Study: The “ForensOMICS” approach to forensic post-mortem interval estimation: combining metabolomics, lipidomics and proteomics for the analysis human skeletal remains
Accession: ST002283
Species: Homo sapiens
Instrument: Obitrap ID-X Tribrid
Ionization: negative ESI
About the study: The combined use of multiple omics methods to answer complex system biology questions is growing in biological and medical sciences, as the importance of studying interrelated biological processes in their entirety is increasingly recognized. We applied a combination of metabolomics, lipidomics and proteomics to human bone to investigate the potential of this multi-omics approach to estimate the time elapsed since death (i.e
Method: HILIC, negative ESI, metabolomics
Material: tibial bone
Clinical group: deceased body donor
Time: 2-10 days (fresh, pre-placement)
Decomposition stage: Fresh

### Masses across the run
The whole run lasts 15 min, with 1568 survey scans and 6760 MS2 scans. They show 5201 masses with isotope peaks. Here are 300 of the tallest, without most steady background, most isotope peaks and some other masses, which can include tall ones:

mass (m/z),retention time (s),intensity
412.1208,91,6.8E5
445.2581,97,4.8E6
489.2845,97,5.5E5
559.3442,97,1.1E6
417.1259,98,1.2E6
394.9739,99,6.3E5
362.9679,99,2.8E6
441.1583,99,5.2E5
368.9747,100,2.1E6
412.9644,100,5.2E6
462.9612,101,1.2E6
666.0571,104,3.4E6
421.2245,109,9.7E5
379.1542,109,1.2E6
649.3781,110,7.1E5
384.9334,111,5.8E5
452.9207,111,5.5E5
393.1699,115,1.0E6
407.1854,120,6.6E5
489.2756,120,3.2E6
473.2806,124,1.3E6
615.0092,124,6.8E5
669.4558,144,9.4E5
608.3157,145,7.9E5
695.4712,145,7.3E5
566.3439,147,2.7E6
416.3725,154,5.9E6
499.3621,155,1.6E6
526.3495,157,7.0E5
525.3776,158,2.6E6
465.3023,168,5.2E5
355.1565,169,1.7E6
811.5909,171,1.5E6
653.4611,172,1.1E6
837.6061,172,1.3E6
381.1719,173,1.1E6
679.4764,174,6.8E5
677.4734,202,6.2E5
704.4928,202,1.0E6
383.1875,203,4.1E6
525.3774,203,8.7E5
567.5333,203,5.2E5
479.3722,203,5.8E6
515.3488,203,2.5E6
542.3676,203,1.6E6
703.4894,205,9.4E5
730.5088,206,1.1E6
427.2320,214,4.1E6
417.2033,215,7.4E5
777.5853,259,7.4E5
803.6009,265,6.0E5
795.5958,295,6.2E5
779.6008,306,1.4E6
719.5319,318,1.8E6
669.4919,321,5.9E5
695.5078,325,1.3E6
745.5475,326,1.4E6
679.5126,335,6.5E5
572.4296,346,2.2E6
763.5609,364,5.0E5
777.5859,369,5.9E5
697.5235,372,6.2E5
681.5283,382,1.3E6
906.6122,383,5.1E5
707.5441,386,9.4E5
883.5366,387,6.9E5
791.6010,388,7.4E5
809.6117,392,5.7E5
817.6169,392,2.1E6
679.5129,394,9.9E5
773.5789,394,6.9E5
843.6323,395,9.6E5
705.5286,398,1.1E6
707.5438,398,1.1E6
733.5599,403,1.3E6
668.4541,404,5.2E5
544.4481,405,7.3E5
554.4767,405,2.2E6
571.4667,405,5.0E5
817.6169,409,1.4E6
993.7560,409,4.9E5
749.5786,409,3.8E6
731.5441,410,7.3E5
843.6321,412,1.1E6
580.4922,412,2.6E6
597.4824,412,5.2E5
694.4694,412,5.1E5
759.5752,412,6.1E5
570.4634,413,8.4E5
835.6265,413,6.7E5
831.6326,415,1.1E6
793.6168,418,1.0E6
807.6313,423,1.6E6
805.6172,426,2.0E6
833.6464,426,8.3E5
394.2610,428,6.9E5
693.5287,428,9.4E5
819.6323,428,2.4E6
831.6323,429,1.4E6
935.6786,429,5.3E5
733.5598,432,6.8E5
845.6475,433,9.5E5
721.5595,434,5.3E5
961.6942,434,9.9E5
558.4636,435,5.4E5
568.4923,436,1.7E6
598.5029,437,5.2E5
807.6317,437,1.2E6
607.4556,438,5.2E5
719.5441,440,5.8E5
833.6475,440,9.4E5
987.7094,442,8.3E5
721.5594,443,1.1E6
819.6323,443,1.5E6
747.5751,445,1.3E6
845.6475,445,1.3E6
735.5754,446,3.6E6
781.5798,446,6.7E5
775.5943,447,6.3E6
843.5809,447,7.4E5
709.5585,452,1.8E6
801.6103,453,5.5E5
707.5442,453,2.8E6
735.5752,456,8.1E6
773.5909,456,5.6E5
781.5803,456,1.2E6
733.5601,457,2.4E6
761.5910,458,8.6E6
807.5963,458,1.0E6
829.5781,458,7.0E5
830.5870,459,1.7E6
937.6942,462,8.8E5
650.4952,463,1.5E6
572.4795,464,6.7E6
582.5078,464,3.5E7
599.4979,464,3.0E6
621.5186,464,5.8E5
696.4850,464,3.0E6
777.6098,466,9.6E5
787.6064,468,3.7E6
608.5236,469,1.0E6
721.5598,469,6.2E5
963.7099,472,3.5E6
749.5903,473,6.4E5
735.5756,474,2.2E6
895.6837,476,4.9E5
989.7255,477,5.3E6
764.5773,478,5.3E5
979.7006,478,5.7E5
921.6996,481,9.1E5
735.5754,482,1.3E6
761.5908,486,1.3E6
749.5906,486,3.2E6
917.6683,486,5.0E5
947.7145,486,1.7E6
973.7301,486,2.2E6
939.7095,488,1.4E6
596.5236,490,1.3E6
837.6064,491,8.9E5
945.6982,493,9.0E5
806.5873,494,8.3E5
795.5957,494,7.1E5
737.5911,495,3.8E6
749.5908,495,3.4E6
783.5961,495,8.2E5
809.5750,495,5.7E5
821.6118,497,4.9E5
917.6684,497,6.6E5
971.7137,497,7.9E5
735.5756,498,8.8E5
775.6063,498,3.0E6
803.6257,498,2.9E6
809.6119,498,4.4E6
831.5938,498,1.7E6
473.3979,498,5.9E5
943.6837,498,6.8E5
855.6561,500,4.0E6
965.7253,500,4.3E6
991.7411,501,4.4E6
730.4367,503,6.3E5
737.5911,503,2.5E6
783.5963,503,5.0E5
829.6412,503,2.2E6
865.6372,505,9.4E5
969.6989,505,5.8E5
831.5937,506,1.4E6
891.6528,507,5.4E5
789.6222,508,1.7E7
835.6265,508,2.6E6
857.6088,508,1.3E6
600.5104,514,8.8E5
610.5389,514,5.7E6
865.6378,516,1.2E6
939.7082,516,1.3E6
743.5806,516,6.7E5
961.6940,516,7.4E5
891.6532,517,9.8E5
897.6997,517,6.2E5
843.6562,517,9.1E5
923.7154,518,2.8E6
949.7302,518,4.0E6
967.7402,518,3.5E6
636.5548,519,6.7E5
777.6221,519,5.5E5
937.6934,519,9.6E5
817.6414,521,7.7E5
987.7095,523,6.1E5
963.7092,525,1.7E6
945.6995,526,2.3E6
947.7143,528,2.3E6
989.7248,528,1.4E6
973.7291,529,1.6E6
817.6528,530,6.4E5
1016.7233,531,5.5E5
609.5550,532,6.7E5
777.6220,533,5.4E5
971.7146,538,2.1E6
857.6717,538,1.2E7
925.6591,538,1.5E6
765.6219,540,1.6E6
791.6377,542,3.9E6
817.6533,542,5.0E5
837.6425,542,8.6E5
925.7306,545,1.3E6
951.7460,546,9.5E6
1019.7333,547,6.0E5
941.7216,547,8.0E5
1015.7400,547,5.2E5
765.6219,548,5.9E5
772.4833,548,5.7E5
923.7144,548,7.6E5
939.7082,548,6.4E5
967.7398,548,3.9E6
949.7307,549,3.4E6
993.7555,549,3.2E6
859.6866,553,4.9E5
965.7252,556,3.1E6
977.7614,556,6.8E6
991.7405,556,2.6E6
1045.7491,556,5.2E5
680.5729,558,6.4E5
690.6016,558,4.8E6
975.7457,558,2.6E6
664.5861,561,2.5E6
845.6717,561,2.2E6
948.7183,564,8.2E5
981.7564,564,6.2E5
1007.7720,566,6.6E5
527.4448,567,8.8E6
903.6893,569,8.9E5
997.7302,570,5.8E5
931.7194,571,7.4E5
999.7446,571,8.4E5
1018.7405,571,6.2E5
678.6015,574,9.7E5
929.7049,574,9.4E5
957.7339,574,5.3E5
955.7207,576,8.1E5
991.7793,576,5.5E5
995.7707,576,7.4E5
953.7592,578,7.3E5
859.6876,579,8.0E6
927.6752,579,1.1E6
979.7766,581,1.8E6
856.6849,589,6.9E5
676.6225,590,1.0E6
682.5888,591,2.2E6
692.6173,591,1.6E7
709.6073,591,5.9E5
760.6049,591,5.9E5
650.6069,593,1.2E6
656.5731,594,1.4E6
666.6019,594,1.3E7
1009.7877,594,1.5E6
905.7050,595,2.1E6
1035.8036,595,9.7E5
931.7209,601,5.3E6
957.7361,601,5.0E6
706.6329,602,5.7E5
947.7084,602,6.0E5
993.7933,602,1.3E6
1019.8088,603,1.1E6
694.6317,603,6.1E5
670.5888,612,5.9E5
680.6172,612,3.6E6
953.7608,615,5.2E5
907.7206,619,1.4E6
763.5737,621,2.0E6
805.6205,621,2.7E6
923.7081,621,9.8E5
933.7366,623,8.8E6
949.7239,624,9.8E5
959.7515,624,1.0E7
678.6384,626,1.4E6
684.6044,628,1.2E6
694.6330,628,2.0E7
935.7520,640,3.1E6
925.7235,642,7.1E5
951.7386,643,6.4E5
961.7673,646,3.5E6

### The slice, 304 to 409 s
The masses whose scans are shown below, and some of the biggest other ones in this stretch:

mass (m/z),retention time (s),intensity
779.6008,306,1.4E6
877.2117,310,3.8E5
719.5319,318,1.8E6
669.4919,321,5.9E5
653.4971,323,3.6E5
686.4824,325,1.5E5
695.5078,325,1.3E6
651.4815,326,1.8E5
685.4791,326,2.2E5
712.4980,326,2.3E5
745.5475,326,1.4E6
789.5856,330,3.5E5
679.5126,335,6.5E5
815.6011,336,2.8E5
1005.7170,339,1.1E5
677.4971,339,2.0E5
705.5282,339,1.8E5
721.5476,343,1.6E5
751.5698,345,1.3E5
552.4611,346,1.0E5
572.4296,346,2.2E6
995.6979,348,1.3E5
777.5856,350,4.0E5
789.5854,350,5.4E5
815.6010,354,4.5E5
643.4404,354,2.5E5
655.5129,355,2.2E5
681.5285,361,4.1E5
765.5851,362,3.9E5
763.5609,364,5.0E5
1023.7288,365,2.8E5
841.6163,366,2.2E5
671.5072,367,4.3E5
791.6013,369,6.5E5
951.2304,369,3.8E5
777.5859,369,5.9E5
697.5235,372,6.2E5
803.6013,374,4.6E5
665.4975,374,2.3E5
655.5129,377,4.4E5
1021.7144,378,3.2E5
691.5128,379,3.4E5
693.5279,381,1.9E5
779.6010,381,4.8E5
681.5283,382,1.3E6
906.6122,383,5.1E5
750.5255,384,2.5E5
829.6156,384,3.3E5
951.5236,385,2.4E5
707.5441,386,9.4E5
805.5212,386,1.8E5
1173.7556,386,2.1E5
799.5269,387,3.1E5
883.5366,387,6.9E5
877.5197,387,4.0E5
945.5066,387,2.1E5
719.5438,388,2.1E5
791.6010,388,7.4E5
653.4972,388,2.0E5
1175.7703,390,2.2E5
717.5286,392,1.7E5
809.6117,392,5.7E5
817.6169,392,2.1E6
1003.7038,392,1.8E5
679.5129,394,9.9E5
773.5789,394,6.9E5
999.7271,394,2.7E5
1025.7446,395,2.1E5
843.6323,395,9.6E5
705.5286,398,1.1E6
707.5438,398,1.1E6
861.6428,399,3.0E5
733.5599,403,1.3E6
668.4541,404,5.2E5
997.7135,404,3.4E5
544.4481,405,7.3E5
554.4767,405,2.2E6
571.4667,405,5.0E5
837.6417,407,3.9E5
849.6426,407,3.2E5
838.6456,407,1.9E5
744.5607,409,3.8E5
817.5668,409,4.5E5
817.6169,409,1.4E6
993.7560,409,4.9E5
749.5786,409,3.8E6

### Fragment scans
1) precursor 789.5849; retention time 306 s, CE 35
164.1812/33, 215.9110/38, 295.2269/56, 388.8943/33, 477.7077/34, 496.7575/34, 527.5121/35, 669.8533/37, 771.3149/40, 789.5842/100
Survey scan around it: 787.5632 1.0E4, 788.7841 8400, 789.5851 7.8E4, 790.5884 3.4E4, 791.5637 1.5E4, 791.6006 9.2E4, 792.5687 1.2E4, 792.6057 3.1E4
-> Best ion formula, uncertain: C47H81O9-. This scan alone may not settle the call. Much of the strong signal is not assigned to this ion.

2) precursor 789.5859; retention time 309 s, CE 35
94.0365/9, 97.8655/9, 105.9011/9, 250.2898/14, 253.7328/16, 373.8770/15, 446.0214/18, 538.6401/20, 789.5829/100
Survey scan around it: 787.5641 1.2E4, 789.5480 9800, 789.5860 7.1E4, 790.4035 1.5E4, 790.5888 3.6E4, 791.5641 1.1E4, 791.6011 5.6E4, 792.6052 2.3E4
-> Best ion formula, uncertain: C47H81O9-. This scan alone may not settle the call.

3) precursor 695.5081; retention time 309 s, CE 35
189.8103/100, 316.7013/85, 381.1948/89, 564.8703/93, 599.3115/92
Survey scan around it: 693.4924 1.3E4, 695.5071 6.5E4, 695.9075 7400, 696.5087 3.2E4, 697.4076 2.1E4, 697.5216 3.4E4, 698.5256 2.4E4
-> Likely inorganic or metal-containing ion.

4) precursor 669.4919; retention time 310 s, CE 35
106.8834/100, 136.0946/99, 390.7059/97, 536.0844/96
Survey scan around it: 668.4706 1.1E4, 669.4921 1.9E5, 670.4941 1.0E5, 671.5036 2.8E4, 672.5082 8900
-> Best ion formula, uncertain: C38H69O9-. This ion alone may not settle the call. Much of the strong signal is not assigned to this ion.

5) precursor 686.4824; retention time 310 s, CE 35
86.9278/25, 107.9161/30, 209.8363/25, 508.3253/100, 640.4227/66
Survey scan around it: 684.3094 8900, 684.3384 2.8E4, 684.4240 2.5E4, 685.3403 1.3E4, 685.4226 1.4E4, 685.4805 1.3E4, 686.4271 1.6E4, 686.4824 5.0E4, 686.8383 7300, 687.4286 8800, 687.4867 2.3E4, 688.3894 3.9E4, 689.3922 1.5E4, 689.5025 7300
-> Candidate ion formulas, none certain: C37H68NO10- 0.15.

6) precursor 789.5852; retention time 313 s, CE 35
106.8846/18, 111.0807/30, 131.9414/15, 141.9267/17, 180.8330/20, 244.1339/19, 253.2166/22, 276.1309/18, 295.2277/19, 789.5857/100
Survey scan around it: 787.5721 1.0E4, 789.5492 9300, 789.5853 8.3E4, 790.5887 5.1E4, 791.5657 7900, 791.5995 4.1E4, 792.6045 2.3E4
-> Best ion formula, uncertain: C47H81O9-. This scan alone may not settle the call.

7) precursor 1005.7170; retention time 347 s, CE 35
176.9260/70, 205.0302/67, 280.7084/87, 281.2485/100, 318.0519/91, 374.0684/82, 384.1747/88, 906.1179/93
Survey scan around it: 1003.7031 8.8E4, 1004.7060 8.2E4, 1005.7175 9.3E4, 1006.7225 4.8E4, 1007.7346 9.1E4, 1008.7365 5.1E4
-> Best ion formula, uncertain: C58H102O11P-.
Peaks: m/z 281.2485 C18H33O2-

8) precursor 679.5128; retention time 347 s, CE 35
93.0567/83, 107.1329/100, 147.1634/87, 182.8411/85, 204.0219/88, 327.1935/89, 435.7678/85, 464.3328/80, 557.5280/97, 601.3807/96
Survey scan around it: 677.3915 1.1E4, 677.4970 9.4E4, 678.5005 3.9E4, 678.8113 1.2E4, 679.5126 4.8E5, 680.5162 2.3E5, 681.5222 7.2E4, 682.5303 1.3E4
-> Best ion formula, uncertain: C40H71O8-. This scan alone may not settle the call. Much of the strong signal is not assigned to this ion.

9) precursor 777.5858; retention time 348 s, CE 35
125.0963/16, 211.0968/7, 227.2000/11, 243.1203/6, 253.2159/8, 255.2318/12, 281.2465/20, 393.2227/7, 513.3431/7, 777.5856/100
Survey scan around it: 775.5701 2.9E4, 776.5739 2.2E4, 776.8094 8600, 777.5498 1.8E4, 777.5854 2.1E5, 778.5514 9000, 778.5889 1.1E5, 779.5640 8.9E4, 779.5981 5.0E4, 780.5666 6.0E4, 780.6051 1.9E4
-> Best ion formula, uncertain: C46H81O9-.
Peaks: m/z 125.0963 C8H13O-; m/z 211.0968 C11H15O4-; m/z 227.2000 C14H27O2-; m/z 253.2159 C16H29O2-; m/z 255.2318 C16H31O2-; m/z 281.2465 C18H33O2-; m/z 393.2227 C29H29O-; m/z 513.3431 C28H49O8-; m/z 777.5856 C46H81O9- (precursor)

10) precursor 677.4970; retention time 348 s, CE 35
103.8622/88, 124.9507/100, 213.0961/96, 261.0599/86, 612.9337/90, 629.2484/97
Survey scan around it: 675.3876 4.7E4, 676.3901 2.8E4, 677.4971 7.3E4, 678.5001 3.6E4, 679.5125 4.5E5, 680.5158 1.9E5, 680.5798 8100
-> Best ion formula, uncertain: C40H69O8-. This scan alone may not settle the call. Much of the strong signal is not assigned to this ion.

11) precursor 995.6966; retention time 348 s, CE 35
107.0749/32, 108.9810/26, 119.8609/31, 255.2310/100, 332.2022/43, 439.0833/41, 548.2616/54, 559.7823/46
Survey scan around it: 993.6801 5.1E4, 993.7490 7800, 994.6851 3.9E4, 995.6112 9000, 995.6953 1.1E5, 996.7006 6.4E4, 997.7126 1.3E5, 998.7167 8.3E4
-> A weak lead: PI O-47:5, C56H101O12P, [M-H]-.

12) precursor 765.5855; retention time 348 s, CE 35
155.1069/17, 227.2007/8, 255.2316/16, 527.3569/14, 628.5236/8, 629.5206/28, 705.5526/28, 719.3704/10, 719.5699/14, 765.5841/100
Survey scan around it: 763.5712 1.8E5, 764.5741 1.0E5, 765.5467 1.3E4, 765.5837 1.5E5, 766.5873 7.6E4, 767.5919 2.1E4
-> Best ion formula, uncertain: C45H81O9-. This scan alone may not settle the call.

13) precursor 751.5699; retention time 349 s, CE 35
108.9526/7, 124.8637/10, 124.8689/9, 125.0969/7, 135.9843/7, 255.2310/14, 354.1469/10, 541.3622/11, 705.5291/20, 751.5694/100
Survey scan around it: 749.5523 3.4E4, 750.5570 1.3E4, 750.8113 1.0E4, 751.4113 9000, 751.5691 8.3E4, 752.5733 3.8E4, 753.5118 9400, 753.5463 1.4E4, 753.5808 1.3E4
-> Best ion formula, uncertain: C44H79O9-. This scan alone may not settle the call.

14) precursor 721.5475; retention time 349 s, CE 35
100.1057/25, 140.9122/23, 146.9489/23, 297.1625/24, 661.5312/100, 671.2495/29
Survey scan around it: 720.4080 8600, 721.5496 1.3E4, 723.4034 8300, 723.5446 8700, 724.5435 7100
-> Best ion formula, uncertain: C38H78N2O8P-. This scan alone may not settle the call.

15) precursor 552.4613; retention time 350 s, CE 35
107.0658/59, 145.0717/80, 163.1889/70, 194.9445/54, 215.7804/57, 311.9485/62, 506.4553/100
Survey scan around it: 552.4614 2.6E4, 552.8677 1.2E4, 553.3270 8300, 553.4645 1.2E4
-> Best ion formula, uncertain: C33H62NO5-. Much of the strong signal is not assigned to this ion.

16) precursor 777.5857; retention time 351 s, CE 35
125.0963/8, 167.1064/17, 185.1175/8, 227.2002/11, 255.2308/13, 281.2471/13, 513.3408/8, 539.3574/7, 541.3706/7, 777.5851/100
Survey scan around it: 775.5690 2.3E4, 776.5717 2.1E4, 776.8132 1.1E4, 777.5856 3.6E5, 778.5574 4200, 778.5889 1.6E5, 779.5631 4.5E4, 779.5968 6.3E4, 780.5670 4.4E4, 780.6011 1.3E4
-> Best ion formula, uncertain: C46H81O9-.
Peaks: m/z 125.0963 C8H13O-; m/z 167.1064 C10H15O2-; m/z 185.1175 C10H17O3-; m/z 227.2002 C14H27O2-; m/z 255.2308 C16H31O2-; m/z 281.2471 C18H33O2-; m/z 513.3408 C28H49O8-; m/z 539.3574 C30H51O8-; m/z 541.3706 C30H53O8-; m/z 777.5851 C46H81O9- (precursor)

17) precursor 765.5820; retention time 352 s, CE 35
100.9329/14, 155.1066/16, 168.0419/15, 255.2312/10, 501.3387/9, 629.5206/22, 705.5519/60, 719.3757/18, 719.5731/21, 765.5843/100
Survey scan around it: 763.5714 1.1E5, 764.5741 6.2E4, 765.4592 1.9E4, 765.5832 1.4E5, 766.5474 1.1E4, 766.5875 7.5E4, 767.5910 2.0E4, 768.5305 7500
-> Best ion formula, uncertain: C45H81O9-. This scan alone may not settle the call.

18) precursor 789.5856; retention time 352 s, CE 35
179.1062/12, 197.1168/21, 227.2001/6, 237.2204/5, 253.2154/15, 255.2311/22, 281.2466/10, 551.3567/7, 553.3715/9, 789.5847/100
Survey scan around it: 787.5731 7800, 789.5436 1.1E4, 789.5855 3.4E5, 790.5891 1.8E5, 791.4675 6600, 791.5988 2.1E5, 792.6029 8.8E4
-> Best ion formula, uncertain: C47H81O9-.
Peaks: m/z 179.1062 C11H15O2-; m/z 197.1168 C11H17O3-; m/z 227.2001 C14H27O2-; m/z 237.2204 C16H29O-; m/z 253.2154 C16H29O2-; m/z 255.2311 C16H31O2-; m/z 281.2466 C18H33O2-; m/z 551.3567 C31H51O8-; m/z 553.3715 C31H53O8-; m/z 789.5847 C47H81O9- (precursor)

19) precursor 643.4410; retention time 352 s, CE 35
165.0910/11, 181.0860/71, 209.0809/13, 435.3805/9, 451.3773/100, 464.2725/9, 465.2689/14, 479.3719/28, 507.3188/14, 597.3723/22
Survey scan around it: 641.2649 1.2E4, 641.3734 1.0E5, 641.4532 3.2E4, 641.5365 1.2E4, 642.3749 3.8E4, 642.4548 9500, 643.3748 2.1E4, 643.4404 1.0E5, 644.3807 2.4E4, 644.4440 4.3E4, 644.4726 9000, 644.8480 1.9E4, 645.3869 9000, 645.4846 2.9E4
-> Best ion formula, uncertain: C35H63O10-.
Peaks: m/z 165.0910 C10H13O2-; m/z 181.0860 C10H13O3-; m/z 209.0809 C11H13O4-; m/z 435.3805 C28H51O3-; m/z 451.3773 C28H51O4-; m/z 465.2689 C22H41O10-; m/z 479.3719 C29H51O5-; m/z 507.3188 C25H47O10-

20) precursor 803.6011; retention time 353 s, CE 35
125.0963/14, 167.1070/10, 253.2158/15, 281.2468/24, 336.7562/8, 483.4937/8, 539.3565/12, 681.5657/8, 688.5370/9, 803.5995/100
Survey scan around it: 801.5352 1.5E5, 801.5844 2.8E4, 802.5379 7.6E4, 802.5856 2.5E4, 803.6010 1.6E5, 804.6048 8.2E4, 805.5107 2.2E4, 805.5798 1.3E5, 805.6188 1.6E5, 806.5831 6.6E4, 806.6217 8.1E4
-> Best ion formula, uncertain: C48H83O9-.
Peaks: m/z 125.0963 C8H13O-; m/z 167.1070 C10H15O2-; m/z 253.2158 C16H29O2-; m/z 281.2468 C18H33O2-; m/z 483.4937 C35H63-; m/z 539.3565 C30H51O8-; m/z 681.5657 C41H77O7-; m/z 803.5995 C48H83O9- (precursor)

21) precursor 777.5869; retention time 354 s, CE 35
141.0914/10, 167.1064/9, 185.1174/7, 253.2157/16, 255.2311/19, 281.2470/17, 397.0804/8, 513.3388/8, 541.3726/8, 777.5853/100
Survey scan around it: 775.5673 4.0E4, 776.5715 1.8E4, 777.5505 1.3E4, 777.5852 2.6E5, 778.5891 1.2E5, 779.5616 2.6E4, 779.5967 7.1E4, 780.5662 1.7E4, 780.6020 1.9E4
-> Best ion formula, uncertain: C46H81O9-.
Peaks: m/z 141.0914 C8H13O2-; m/z 167.1064 C10H15O2-; m/z 185.1174 C10H17O3-; m/z 253.2157 C16H29O2-; m/z 255.2311 C16H31O2-; m/z 281.2470 C18H33O2-; m/z 513.3388 C28H49O8-; m/z 541.3726 C30H53O8-; m/z 777.5853 C46H81O9- (precursor)

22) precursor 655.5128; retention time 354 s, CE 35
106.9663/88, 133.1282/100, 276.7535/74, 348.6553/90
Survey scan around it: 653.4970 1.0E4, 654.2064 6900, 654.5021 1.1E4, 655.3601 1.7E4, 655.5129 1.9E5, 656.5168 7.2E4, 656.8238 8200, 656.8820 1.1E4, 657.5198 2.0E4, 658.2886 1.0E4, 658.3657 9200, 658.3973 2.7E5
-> Likely inorganic or metal-containing ion.

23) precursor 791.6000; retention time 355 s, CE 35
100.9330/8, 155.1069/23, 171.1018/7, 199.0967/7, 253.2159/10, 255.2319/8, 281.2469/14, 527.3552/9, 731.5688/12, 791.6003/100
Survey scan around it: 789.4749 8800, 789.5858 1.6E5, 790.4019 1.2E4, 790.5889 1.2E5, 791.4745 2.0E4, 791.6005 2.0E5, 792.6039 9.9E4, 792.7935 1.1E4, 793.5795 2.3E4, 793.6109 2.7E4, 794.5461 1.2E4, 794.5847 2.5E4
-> Best ion formula, uncertain: C47H83O9-. This scan alone may not settle the call.
Peaks: m/z 155.1069 C9H15O2-; m/z 171.1018 C9H15O3-; m/z 199.0967 C10H15O4-; m/z 253.2159 C16H29O2-; m/z 255.2319 C16H31O2-; m/z 281.2469 C18H33O2-; m/z 527.3552 C29H51O8-; m/z 791.6003 C47H83O9- (precursor)

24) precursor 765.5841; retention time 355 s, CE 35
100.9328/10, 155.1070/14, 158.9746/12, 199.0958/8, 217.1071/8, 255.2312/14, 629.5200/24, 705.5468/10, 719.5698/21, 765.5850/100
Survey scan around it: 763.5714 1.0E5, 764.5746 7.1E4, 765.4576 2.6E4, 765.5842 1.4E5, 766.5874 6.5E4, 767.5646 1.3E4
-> Best ion formula, uncertain: C45H81O9-. This scan alone may not settle the call.

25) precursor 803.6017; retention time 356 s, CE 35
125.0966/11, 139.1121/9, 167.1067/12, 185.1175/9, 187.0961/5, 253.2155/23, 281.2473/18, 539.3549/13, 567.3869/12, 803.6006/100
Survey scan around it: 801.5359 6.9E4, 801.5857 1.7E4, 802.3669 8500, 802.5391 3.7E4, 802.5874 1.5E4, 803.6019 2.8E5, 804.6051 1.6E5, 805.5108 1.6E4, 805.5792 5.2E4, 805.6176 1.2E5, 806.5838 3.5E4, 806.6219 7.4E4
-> Best ion formula, uncertain: C48H83O9-.
Peaks: m/z 125.0966 C8H13O-; m/z 139.1121 C9H15O-; m/z 167.1067 C10H15O2-; m/z 185.1175 C10H17O3-; m/z 187.0961 C9H15O4-; m/z 253.2155 C16H29O2-; m/z 281.2473 C18H33O2-; m/z 539.3549 C30H51O8-; m/z 567.3869 C32H55O8-; m/z 803.6006 C48H83O9- (precursor)

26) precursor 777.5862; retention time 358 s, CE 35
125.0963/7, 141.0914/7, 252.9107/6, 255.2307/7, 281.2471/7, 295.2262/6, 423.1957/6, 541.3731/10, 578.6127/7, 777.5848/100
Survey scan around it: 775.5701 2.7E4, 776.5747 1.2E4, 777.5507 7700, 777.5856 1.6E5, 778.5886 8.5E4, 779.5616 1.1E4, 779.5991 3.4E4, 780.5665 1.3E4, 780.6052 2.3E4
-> Composition C46H81O9-; not identified further. This scan alone may not settle the call.

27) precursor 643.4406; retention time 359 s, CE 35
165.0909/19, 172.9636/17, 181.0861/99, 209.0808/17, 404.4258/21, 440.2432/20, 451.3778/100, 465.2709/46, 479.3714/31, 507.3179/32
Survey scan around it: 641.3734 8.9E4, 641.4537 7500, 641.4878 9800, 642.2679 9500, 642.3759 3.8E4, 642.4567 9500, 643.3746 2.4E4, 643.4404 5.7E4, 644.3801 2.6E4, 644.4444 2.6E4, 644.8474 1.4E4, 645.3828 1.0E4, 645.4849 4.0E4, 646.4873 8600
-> Best ion formula, uncertain: C35H63O10-.
Peaks: m/z 165.0909 C10H13O2-; m/z 181.0861 C10H13O3-; m/z 209.0808 C11H13O4-; m/z 451.3778 C28H51O4-; m/z 465.2709 C22H41O10-; m/z 479.3714 C29H51O5-; m/z 507.3179 C25H47O10-

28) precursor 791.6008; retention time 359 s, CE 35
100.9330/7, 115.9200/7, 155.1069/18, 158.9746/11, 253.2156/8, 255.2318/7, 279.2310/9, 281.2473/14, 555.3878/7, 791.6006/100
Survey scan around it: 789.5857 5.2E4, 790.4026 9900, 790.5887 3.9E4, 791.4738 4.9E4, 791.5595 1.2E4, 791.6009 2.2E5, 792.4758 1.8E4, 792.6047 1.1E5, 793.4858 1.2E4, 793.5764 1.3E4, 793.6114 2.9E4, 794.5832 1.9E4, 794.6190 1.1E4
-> Best ion formula, uncertain: C47H83O9-.
Peaks: m/z 155.1069 C9H15O2-; m/z 253.2156 C16H29O2-; m/z 255.2318 C16H31O2-; m/z 279.2310 C18H31O2-; m/z 281.2473 C18H33O2-; m/z 555.3878 C31H55O8-; m/z 791.6006 C47H83O9- (precursor)

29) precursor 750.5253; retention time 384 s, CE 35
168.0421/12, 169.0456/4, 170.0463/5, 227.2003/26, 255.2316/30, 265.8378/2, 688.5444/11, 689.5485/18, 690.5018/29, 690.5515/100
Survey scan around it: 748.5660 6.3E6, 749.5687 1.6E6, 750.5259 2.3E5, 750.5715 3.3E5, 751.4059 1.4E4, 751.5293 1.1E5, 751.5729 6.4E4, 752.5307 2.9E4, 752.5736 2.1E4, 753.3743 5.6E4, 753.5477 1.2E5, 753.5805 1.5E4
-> Composition C39H77NO10P-; not identified further. This scan alone may not settle the call. The spectrum may be mixed.

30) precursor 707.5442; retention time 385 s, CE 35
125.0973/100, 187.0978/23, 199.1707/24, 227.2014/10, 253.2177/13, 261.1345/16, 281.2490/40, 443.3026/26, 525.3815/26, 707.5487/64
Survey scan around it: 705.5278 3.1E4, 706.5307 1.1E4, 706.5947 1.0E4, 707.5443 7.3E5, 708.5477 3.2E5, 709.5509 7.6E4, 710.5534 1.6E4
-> Best ion formula, uncertain: C42H75O8-.
Peaks: m/z 125.0973 C8H13O-; m/z 187.0978 C9H15O4-; m/z 199.1707 C12H23O2-; m/z 227.2014 C14H27O2-; m/z 253.2177 C16H29O2-; m/z 261.1345 C12H21O6-; m/z 281.2490 C18H33O2-; m/z 443.3026 C24H43O7-; m/z 525.3815 C30H53O7-; m/z 707.5487 C42H75O8- (precursor)

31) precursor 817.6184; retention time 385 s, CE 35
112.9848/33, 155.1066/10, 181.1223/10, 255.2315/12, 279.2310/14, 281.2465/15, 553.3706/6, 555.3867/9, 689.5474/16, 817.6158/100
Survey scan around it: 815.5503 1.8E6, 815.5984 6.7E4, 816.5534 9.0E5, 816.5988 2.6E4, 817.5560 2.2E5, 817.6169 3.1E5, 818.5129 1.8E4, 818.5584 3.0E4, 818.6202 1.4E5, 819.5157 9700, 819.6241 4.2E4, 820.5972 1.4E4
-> Best ion formula, uncertain: C49H85O9-. This scan alone may not settle the call.
Peaks: m/z 155.1066 C9H15O2-; m/z 181.1223 C11H17O2-; m/z 255.2315 C16H31O2-; m/z 279.2310 C18H31O2-; m/z 281.2465 C18H33O2-; m/z 553.3706 C31H53O8-; m/z 555.3867 C31H55O8-; m/z 689.5474 C46H73O4-; m/z 817.6158 C49H85O9- (precursor)

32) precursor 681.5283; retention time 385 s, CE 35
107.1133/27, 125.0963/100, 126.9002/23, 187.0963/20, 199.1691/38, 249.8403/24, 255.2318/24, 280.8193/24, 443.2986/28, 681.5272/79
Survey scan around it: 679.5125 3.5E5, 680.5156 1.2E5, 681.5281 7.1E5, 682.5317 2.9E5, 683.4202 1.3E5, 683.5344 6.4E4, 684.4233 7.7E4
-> Best ion formula, uncertain: C40H73O8-.
Peaks: m/z 125.0963 C8H13O-; m/z 187.0963 C9H15O4-; m/z 199.1691 C12H23O2-; m/z 255.2318 C16H31O2-; m/z 443.2986 C24H43O7-; m/z 681.5272 C40H73O8- (precursor)

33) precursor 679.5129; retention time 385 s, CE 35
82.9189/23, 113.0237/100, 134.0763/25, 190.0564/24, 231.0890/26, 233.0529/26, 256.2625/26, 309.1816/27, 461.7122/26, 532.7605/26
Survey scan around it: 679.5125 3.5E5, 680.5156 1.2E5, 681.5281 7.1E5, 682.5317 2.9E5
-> Composition C40H71O8-; not identified further. This scan alone may not settle the call. Much of the strong signal is not assigned to this ion.

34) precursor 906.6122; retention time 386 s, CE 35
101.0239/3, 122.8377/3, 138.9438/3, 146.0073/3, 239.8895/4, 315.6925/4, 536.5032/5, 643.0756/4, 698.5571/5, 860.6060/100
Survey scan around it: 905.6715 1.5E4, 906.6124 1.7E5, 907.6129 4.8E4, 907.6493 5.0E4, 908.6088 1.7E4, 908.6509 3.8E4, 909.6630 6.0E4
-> Best ion formula, uncertain: C47H88NO15-. This scan alone may not settle the call.
Peaks: m/z 536.5032 C34H66NO3-; m/z 698.5571 C40H76NO8-; m/z 860.6060 C46H86NO13-

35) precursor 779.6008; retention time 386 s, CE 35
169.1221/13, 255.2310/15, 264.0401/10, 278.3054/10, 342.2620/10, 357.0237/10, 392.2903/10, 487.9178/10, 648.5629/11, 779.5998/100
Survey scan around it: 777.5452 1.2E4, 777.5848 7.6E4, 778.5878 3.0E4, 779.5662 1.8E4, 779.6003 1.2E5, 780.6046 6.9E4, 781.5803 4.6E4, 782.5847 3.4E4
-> Best ion formula, uncertain: C46H83O9-. This scan alone may not settle the call.

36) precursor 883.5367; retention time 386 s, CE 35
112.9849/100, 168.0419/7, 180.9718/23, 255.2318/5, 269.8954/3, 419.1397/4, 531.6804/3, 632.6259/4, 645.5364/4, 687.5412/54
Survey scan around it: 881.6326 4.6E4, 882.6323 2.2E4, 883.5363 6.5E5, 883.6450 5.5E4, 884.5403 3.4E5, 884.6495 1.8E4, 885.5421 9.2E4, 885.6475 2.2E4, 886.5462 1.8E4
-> Best ion formula, uncertain: C47H80O13P-. This scan alone may not settle the call. Much of the strong signal is not assigned to this ion.

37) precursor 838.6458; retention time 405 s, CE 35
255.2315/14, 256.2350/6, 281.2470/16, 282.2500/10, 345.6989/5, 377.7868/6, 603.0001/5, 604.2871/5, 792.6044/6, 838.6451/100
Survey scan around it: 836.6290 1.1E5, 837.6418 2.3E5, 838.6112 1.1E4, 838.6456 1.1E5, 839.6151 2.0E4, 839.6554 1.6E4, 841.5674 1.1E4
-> Mass differences fit C2H6O to 792.6044.

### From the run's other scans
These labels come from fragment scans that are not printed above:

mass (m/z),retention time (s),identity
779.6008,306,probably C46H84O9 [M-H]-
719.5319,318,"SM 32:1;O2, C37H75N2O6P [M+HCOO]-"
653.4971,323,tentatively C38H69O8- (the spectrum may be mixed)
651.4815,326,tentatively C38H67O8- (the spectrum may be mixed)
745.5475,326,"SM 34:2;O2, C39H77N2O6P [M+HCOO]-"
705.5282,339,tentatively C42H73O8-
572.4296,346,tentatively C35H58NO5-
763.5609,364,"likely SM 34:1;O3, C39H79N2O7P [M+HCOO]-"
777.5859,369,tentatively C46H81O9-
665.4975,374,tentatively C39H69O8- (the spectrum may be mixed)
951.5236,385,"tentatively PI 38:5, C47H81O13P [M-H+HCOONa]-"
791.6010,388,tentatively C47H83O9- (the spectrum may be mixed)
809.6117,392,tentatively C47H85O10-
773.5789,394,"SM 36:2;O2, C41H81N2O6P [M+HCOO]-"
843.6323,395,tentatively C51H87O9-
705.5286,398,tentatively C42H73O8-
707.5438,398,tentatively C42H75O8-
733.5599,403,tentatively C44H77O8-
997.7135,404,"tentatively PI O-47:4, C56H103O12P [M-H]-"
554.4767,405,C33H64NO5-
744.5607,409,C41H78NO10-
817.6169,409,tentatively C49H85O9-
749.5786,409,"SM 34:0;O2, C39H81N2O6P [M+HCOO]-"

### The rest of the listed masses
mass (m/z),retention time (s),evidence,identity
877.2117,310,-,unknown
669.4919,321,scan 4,tentatively C38H69O9- (the spectrum may be mixed)
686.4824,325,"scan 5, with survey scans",probably an isotope peak of 685.4791
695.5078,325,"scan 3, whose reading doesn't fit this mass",unknown
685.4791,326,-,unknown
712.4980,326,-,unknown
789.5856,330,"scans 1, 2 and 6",tentatively C47H81O9- (the spectrum may be mixed)
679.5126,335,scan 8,tentatively C40H71O8- (the spectrum may be mixed)
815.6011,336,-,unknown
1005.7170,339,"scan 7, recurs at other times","tentatively C58H102O11P- (perhaps background, or a peak's tail)"
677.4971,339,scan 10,tentatively C40H69O8- (the spectrum may be mixed)
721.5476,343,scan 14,tentatively C38H78N2O8P-
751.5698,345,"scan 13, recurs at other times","tentatively C44H79O9- (perhaps background, or a peak's tail)"
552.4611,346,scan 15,tentatively C33H62NO5- (the spectrum may be mixed)
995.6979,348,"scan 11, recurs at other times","tentatively PI O-47:5, C56H101O12P [M-H]- (perhaps background, or a peak's tail)"
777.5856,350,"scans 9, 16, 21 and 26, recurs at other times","tentatively C46H81O9- (perhaps background, or a peak's tail)"
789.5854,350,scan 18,tentatively C47H81O9-
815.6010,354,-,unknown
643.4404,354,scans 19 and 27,tentatively C35H63O10-
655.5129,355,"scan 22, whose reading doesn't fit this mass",unknown
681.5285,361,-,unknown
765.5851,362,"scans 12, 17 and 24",tentatively C45H81O9-
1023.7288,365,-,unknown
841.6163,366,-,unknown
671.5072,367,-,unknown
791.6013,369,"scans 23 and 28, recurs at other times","tentatively C47H83O9- (perhaps background, or a peak's tail)"
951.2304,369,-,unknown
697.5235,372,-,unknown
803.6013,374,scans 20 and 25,tentatively C48H83O9-
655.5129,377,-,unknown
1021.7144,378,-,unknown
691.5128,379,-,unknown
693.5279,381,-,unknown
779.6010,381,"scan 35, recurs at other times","tentatively C46H83O9- (perhaps background, or a peak's tail)"
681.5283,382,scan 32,tentatively C40H73O8-
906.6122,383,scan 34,tentatively C47H88NO15-
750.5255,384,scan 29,probably C39H77NO10P- (the spectrum may be mixed)
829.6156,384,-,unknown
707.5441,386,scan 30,tentatively C42H75O8-
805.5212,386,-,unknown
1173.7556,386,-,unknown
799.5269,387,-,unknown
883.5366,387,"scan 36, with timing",probably [M-H]- of the molecule that gives 951.5236 (tentatively PI 38:5)
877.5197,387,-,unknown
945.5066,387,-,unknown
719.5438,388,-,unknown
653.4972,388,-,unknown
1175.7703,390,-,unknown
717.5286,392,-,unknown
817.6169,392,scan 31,tentatively C49H85O9-
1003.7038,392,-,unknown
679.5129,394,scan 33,probably C40H71O8- (the spectrum may be mixed)
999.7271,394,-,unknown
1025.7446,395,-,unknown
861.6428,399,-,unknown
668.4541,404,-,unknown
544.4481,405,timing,probably [M+Cl]- of the molecule that gives 554.4767 (C32H63NO3)
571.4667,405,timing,probably [M+NO3]- of the molecule that gives 554.4767 (C32H63NO3)
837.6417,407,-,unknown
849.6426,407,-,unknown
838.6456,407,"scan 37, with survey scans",probably an isotope peak of 837.6417
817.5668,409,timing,probably [M+HCOO+HCOONa]- of the molecule that gives 749.5786 (SM 34:0;O2)
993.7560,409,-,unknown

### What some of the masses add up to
- At 385 s, 2 masses probably come from one molecule, tentatively PI 38:5 (C47H81O13P): 951.5236 [M-H+HCOONa]- and 883.5366 [M-H]-.
- At 405 s, 3 masses probably come from one molecule, C32H63NO3: 554.4767 [M+HCOO]-, 544.4481 [M+Cl]- and 571.4667 [M+NO3]-.
- At 409 s, 2 masses probably come from one molecule, SM 34:0;O2 (C39H81N2O6P): 749.5786 [M+HCOO]- and 817.5668 [M+HCOO+HCOONa]-.